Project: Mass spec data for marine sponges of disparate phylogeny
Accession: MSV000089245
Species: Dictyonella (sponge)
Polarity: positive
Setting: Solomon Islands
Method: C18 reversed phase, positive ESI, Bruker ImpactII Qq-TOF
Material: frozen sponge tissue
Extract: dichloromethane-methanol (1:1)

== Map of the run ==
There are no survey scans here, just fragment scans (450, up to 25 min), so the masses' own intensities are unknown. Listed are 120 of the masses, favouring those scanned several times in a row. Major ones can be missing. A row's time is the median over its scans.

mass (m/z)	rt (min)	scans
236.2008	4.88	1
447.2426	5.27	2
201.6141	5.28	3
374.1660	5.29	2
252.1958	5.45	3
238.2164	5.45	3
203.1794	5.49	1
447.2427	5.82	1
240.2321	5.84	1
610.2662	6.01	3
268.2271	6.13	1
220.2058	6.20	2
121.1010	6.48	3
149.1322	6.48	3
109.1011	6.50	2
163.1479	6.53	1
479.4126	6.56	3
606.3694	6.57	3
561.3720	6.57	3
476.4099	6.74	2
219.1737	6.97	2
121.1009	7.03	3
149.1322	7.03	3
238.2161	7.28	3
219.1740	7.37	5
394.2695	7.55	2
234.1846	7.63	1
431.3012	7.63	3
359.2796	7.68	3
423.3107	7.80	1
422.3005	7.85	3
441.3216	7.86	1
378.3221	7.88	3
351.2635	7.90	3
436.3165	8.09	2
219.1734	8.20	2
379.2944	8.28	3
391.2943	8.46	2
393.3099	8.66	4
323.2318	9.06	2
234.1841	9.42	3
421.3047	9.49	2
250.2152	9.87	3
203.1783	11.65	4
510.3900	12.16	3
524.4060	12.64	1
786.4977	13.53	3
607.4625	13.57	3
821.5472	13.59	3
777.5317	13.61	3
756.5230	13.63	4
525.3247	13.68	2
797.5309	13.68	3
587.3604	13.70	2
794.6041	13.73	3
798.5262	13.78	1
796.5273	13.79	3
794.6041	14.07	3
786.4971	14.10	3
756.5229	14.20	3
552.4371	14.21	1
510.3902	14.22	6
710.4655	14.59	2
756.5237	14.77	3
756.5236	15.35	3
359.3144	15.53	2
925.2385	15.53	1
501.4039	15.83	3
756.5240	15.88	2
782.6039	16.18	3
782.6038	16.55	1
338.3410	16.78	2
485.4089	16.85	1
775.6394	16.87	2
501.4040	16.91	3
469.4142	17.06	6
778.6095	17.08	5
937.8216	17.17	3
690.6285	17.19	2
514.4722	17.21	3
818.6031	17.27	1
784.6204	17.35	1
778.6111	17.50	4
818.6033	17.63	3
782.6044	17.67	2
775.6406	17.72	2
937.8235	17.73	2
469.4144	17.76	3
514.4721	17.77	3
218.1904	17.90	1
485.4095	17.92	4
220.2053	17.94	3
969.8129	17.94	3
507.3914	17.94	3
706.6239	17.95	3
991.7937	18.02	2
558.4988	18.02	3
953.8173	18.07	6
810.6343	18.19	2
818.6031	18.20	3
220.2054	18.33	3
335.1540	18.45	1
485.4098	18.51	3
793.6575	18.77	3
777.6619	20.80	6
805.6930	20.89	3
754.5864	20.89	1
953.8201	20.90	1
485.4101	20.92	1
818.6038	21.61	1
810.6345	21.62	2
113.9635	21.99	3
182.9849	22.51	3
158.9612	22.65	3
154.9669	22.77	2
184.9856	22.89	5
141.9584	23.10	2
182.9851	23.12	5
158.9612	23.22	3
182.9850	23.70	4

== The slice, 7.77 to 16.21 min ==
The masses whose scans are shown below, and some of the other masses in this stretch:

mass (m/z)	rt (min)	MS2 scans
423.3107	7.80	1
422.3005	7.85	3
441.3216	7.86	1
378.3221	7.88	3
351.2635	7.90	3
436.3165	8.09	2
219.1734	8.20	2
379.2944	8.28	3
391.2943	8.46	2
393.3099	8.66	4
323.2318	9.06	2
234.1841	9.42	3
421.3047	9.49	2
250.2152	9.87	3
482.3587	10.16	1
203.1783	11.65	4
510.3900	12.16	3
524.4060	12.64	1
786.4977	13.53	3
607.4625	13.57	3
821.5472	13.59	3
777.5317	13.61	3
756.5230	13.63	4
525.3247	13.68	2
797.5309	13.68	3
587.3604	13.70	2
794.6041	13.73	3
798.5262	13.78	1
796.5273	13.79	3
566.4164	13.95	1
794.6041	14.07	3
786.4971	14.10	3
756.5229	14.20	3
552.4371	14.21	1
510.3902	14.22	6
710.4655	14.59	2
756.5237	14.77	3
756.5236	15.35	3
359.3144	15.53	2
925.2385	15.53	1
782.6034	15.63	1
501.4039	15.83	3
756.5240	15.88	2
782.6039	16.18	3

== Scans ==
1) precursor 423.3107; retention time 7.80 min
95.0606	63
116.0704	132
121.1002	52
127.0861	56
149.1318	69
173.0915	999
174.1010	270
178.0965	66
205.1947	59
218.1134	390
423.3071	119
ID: By mass alone: 149.1318 C11H17+, 116.0704 C5H10NO2+, 95.0606 C5H7N2+.

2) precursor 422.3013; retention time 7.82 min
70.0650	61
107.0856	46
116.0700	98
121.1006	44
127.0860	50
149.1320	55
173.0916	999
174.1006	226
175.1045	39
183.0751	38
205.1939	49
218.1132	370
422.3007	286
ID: Formula candidates: C23H40N3O4+, score 0.42. By mass alone: 149.1320 C11H17+, 116.0700 C5H10NO2+, 70.0650 C4H8N+.

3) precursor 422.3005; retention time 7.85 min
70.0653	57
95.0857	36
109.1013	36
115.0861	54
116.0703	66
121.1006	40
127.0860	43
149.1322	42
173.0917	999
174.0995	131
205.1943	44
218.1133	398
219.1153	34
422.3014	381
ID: Formula candidates: C23H40N3O4+, score 0.70. If right, neutral C23H39N3O4, [M+H]+. Assuming C23H40N3O4+: assigned ions: 218.1133 C8H16N3O4+, 205.1943 C15H25+, 173.0917 C7H13N2O3+, 149.1322 C11H17+, 127.0860 C6H11N2O+, 116.0703 C5H10NO2+, 115.0861 C5H11N2O+, 70.0653 C4H8N+.

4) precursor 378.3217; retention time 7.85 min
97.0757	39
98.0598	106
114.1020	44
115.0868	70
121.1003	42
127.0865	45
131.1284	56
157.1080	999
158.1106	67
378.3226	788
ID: Formula candidates: C21H40N5O+, score 0.08. By mass alone: 131.1284 C5H15N4+, 115.0868 C5H11N2O+.

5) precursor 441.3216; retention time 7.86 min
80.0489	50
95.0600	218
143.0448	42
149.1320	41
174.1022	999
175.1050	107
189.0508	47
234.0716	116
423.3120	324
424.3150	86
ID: Neutral losses: H2O to 423.3120. By mass alone: 95.0600 C5H7N2+, 80.0489 C5H6N+.

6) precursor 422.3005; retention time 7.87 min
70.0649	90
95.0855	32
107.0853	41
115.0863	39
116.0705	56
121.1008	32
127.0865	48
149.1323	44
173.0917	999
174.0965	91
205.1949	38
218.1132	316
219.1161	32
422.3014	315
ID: Formula candidates: C23H40N3O4+, score 0.40. By mass alone: 116.0705 C5H10NO2+, 70.0649 C4H8N+.

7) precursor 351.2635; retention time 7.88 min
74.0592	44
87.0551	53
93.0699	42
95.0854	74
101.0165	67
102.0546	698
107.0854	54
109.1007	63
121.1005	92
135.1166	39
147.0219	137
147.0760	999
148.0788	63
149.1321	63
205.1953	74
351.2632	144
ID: Likely formula C20H34N2O3 ([M+H]+, ion C20H35N2O3+).
Peak formulas, by exact mass: 74.0592 C3H8NO+; 87.0551 C3H7N2O+; 93.0699 C7H9+; 95.0854 C7H11+; 102.0546 C4H8NO2+; 107.0854 C8H11+; 109.1007 C8H13+; 147.0760 C5H11N2O3+; 149.1321 C11H17+; 205.1953 C15H25+; 351.2632 C20H35N2O3+ (precursor)

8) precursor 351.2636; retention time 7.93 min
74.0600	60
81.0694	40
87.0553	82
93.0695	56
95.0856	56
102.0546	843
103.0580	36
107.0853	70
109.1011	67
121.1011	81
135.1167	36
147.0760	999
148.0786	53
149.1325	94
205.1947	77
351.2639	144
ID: Likely formula C20H34N2O3 ([M+H]+, ion C20H35N2O3+).
Peak formulas, by exact mass: 74.0600 C3H8NO+; 87.0553 C3H7N2O+; 93.0695 C7H9+; 95.0856 C7H11+; 102.0546 C4H8NO2+; 107.0853 C8H11+; 109.1011 C8H13+; 147.0760 C5H11N2O3+; 149.1325 C11H17+; 205.1947 C15H25+; 351.2639 C20H35N2O3+ (precursor)

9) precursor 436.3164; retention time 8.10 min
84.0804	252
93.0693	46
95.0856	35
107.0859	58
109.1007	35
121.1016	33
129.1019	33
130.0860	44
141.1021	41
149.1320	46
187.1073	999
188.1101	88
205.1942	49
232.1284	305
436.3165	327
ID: Formula candidates: C24H42N3O4+, score 0.70. If right, neutral C24H41N3O4, [M+H]+. Assuming C24H42N3O4+: peaks explained: 232.1284 C9H18N3O4+, 205.1942 C15H25+, 187.1073 C8H15N2O3+, 149.1320 C11H17+, 141.1021 C7H13N2O+, 130.0860 C6H12NO2+, 107.0859 C8H11+, 93.0693 C7H9+, 84.0804 C5H10N+.

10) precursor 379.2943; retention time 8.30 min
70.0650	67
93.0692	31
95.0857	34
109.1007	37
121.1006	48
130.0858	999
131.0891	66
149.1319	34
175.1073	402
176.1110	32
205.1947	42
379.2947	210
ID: Formula candidates: C22H39N2O3+, score 0.88. If right, neutral C22H38N2O3, [M+H]+. Assuming C22H39N2O3+: peaks explained: 205.1947 C15H25+, 175.1073 C7H15N2O3+, 130.0858 C6H12NO2+, 70.0650 C4H8N+.

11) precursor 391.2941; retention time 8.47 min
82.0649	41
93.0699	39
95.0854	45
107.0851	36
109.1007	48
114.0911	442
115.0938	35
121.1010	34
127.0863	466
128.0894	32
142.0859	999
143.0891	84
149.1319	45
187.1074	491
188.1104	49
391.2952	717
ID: [M+H]+ of C23H38N2O3; best candidate, uncertain: C=C1CCCC2(C)CCC(C(C)C)C(NC(=O)CN3CCCC3C(=O)OC)C12.
Peak formulas, by exact mass: 82.0649 C5H8N+; 95.0854 C7H11+; 109.1007 C8H13+; 114.0911 C6H12NO+; 127.0863 C6H11N2O+; 142.0859 C7H12NO2+; 149.1319 C11H17+; 187.1074 C8H15N2O3+; 391.2952 C23H39N2O3+ (precursor)
Ranked candidates for C23H38N2O3 [M+H]+: C=C1CCCC2(C)CCC(C(C)C)C(NC(=O)CN3CCCC3C(=O)OC)C12, p=0.54; something else, p=0.46

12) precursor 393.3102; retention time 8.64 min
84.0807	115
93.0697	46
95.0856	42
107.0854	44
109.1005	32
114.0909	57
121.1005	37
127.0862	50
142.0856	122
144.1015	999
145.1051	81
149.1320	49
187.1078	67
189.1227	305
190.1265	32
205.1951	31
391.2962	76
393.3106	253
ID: Likely formula C23H40N2O3 ([M+H]+, ion C23H41N2O3+).
Peak formulas, by exact mass: 84.0807 C5H10N+; 93.0697 C7H9+; 95.0856 C7H11+; 107.0854 C8H11+; 114.0909 C6H12NO+; 127.0862 C6H11N2O+; 142.0856 C7H12NO2+; 144.1015 C7H14NO2+; 149.1320 C11H17+; 187.1078 C8H15N2O3+; 189.1227 C8H17N2O3+; 393.3106 C23H41N2O3+ (precursor)

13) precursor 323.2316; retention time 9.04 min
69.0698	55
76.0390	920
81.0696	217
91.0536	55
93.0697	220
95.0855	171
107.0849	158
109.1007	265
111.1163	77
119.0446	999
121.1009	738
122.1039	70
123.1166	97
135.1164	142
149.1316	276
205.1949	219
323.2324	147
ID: Best ion formula, uncertain: C18H31N2O3+.
Peak formulas, by exact mass: 69.0698 C5H9+; 76.0390 C2H6NO2+; 81.0696 C6H9+; 91.0536 C7H7+; 93.0697 C7H9+; 95.0855 C7H11+; 107.0849 C8H11+; 109.1007 C8H13+; 111.1163 C8H15+; 119.0446 C3H7N2O3+; 123.1166 C9H15+; 135.1164 C10H15+; 149.1316 C11H17+; 205.1949 C15H25+; 323.2324 C18H31N2O3+ (precursor)

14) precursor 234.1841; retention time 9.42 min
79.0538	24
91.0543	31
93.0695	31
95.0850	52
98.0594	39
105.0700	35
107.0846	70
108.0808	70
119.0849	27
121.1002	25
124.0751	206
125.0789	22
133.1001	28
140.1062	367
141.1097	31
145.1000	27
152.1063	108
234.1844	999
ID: Likely formula C15H23NO ([M+H]+, ion C15H24NO+).
Peak formulas, by exact mass: 79.0538 C6H7+; 91.0543 C7H7+; 93.0695 C7H9+; 95.0850 C7H11+; 98.0594 C5H8NO+; 105.0700 C8H9+; 107.0846 C8H11+; 108.0808 C7H10N+; 119.0849 C9H11+; 124.0751 C7H10NO+; 133.1001 C10H13+; 140.1062 C8H14NO+; 145.1000 C11H13+; 152.1063 C9H14NO+; 234.1844 C15H24NO+ (precursor)

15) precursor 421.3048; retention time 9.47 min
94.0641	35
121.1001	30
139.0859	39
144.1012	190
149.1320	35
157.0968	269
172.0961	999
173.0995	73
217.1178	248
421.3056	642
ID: Formula candidates: C24H41N2O4+, score 0.82. If right, neutral C24H40N2O4, [M+H]+. Assuming C24H41N2O4+: fragments: 217.1178 C9H17N2O4+, 172.0961 C8H14NO3+, 157.0968 C7H13N2O2+, 144.1012 C7H14NO2+.

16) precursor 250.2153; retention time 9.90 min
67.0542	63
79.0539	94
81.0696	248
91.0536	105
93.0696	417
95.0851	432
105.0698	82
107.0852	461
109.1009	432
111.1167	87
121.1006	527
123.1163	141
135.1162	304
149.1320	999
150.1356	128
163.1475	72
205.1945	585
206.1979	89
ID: Ion formula C16H28NO+; adduct and structure open.
Peak formulas, by exact mass: 67.0542 C5H7+; 79.0539 C6H7+; 81.0696 C6H9+; 91.0536 C7H7+; 93.0696 C7H9+; 95.0851 C7H11+; 105.0698 C8H9+; 107.0852 C8H11+; 109.1009 C8H13+; 111.1167 C8H15+; 123.1163 C9H15+; 135.1162 C10H15+; 149.1320 C11H17+; 163.1475 C12H19+; 205.1945 C15H25+

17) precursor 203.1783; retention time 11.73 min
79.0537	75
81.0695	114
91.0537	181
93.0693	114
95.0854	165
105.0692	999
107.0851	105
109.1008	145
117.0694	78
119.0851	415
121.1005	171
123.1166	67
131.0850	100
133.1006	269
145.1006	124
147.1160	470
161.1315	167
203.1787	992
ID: Ion formula C15H23+; adduct and structure open.
Peak formulas, by exact mass: 79.0537 C6H7+; 81.0695 C6H9+; 91.0537 C7H7+; 93.0693 C7H9+; 95.0854 C7H11+; 105.0692 C8H9+; 107.0851 C8H11+; 109.1008 C8H13+; 117.0694 C9H9+; 119.0851 C9H11+; 123.1166 C9H15+; 131.0850 C10H11+; 133.1006 C10H13+; 145.1006 C11H13+; 147.1160 C11H15+; 161.1315 C12H17+; 203.1787 C15H23+ (precursor)

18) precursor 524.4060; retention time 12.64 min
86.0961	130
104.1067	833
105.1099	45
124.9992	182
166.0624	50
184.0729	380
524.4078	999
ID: Ion formula C27H59NO6P+; adduct and structure open. Likely class: Glycerophospholipids.
Peak formulas, by exact mass: 86.0961 C5H12N+; 104.1067 C5H14NO+; 124.9992 C2H6O4P+; 166.0624 C5H13NO3P+; 184.0729 C5H15NO4P+; 524.4078 C27H59NO6P+ (precursor)

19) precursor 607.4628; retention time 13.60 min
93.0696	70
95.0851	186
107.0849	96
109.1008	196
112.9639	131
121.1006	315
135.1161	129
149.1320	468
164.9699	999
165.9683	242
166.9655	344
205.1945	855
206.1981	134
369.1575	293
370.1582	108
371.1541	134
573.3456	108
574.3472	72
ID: By mass alone: 149.1320 C11H17+, 135.1161 C10H15+, 109.1008 C8H13+, 107.0849 C8H11+, 95.0851 C7H11+, 93.0696 C7H9+.

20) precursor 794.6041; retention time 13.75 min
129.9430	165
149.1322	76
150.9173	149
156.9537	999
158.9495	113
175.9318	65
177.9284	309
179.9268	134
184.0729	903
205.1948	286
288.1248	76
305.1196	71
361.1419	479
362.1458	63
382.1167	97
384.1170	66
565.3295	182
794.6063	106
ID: [M+H]+ of PC O-38:5, C46H84NO7P (rule-based lipid annotation). Sum composition; the individual chains are not resolved.
Peak formulas, by exact mass: 149.1322 C11H17+; 156.9537 CH2O7P+; 184.0729 C5H15NO4P+; 205.1948 C15H25+; 794.6063 C46H85NO7P+ (precursor)

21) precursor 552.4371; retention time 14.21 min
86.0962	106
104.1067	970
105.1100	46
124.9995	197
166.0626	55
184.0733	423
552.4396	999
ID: A weak lead: LPC O-21:0, C29H62NO6P, [M+H]+.
Peak formulas, by exact mass: 86.0962 C5H12N+; 104.1067 C5H14NO+; 124.9995 C2H6O4P+; 166.0626 C5H13NO3P+; 184.0733 C5H15NO4P+; 552.4396 C29H63NO6P+ (precursor)

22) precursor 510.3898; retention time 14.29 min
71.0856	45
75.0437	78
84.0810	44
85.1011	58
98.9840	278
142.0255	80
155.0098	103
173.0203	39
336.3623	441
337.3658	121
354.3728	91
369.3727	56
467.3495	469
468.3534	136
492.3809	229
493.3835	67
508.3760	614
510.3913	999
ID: Ion formula C26H57NO6P+; adduct and structure open.
Peak formulas, by exact mass: 71.0856 C5H11+; 75.0437 C3H7O2+; 84.0810 C5H10N+; 85.1011 C6H13+; 98.9840 H4O4P+; 142.0255 C2H9NO4P+; 155.0098 C3H8O5P+; 173.0203 C3H10O6P+; 336.3623 C23H46N+; 354.3728 C23H48NO+; 369.3727 C24H49O2+; 467.3495 C24H52O6P+; 492.3809 C26H55NO5P+; 510.3913 C26H57NO6P+ (precursor)

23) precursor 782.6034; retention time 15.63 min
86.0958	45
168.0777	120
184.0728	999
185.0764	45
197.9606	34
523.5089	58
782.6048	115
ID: Best ion formula, uncertain: C45H85NO7P+.
Peak formulas, by exact mass: 86.0958 C5H12N+; 168.0777 C5H15NO3P+; 184.0728 C5H15NO4P+; 523.5089 C34H67O3+; 782.6048 C45H85NO7P+ (precursor)

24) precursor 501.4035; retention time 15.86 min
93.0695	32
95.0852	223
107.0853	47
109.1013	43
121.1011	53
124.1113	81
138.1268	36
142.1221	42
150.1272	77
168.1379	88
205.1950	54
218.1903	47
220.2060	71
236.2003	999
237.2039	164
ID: Best ion formula, uncertain: C31H53N2O3+. Likely class: Prenol lipids.
Peak formulas, by exact mass: 95.0852 C7H11+; 107.0853 C8H11+; 109.1013 C8H13+; 124.1113 C8H14N+; 142.1221 C8H16NO+; 150.1272 C10H16N+; 168.1379 C10H18NO+; 205.1950 C15H25+; 218.1903 C15H24N+; 220.2060 C15H26N+; 236.2003 C15H26NO+

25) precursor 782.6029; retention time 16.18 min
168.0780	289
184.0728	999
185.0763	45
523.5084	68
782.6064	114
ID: Best ion formula, uncertain: C45H85NO7P+.
Peak formulas, by exact mass: 168.0780 C5H15NO3P+; 184.0728 C5H15NO4P+; 523.5084 C34H67O3+; 782.6064 C45H85NO7P+ (precursor)

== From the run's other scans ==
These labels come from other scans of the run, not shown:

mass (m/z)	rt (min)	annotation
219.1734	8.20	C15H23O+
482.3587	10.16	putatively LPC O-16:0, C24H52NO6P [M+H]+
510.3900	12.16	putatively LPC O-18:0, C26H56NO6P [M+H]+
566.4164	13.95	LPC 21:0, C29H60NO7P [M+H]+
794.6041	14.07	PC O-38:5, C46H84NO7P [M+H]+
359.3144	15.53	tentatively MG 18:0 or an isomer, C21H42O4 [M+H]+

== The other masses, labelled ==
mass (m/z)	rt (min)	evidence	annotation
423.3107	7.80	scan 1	unknown
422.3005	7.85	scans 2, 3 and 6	unknown
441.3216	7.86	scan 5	unknown
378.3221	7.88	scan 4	unknown
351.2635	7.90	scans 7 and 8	probably C20H34N2O3 [M+H]+
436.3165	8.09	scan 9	unknown
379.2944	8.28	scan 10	unknown
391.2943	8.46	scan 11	tentatively C=C1CCCC2(C)CCC(C(C)C)C(NC(=O)CN3CCCC3C(=O)OC)C12, C23H38N2O3 [M+H]+
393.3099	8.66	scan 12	probably C23H40N2O3 [M+H]+
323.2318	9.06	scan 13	tentatively C18H31N2O3+
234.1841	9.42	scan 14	probably C15H23NO [M+H]+
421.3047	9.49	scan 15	unknown
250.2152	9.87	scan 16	C16H28NO+
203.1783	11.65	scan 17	C15H23+
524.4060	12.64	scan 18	C27H59NO6P+
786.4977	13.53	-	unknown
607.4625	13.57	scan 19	unknown
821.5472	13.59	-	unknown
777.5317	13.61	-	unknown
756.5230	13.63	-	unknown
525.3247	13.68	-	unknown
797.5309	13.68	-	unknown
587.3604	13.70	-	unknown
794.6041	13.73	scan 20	PC O-38:5, C46H84NO7P [M+H]+
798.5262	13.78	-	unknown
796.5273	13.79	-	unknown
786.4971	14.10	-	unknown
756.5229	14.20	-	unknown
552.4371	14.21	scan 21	tentatively LPC O-21:0, C29H62NO6P [M+H]+
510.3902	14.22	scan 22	C26H57NO6P+
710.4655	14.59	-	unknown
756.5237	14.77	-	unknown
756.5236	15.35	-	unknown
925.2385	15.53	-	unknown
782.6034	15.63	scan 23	tentatively C45H85NO7P+
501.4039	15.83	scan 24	tentatively C31H53N2O3+
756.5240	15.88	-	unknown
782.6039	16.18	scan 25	tentatively C45H85NO7P+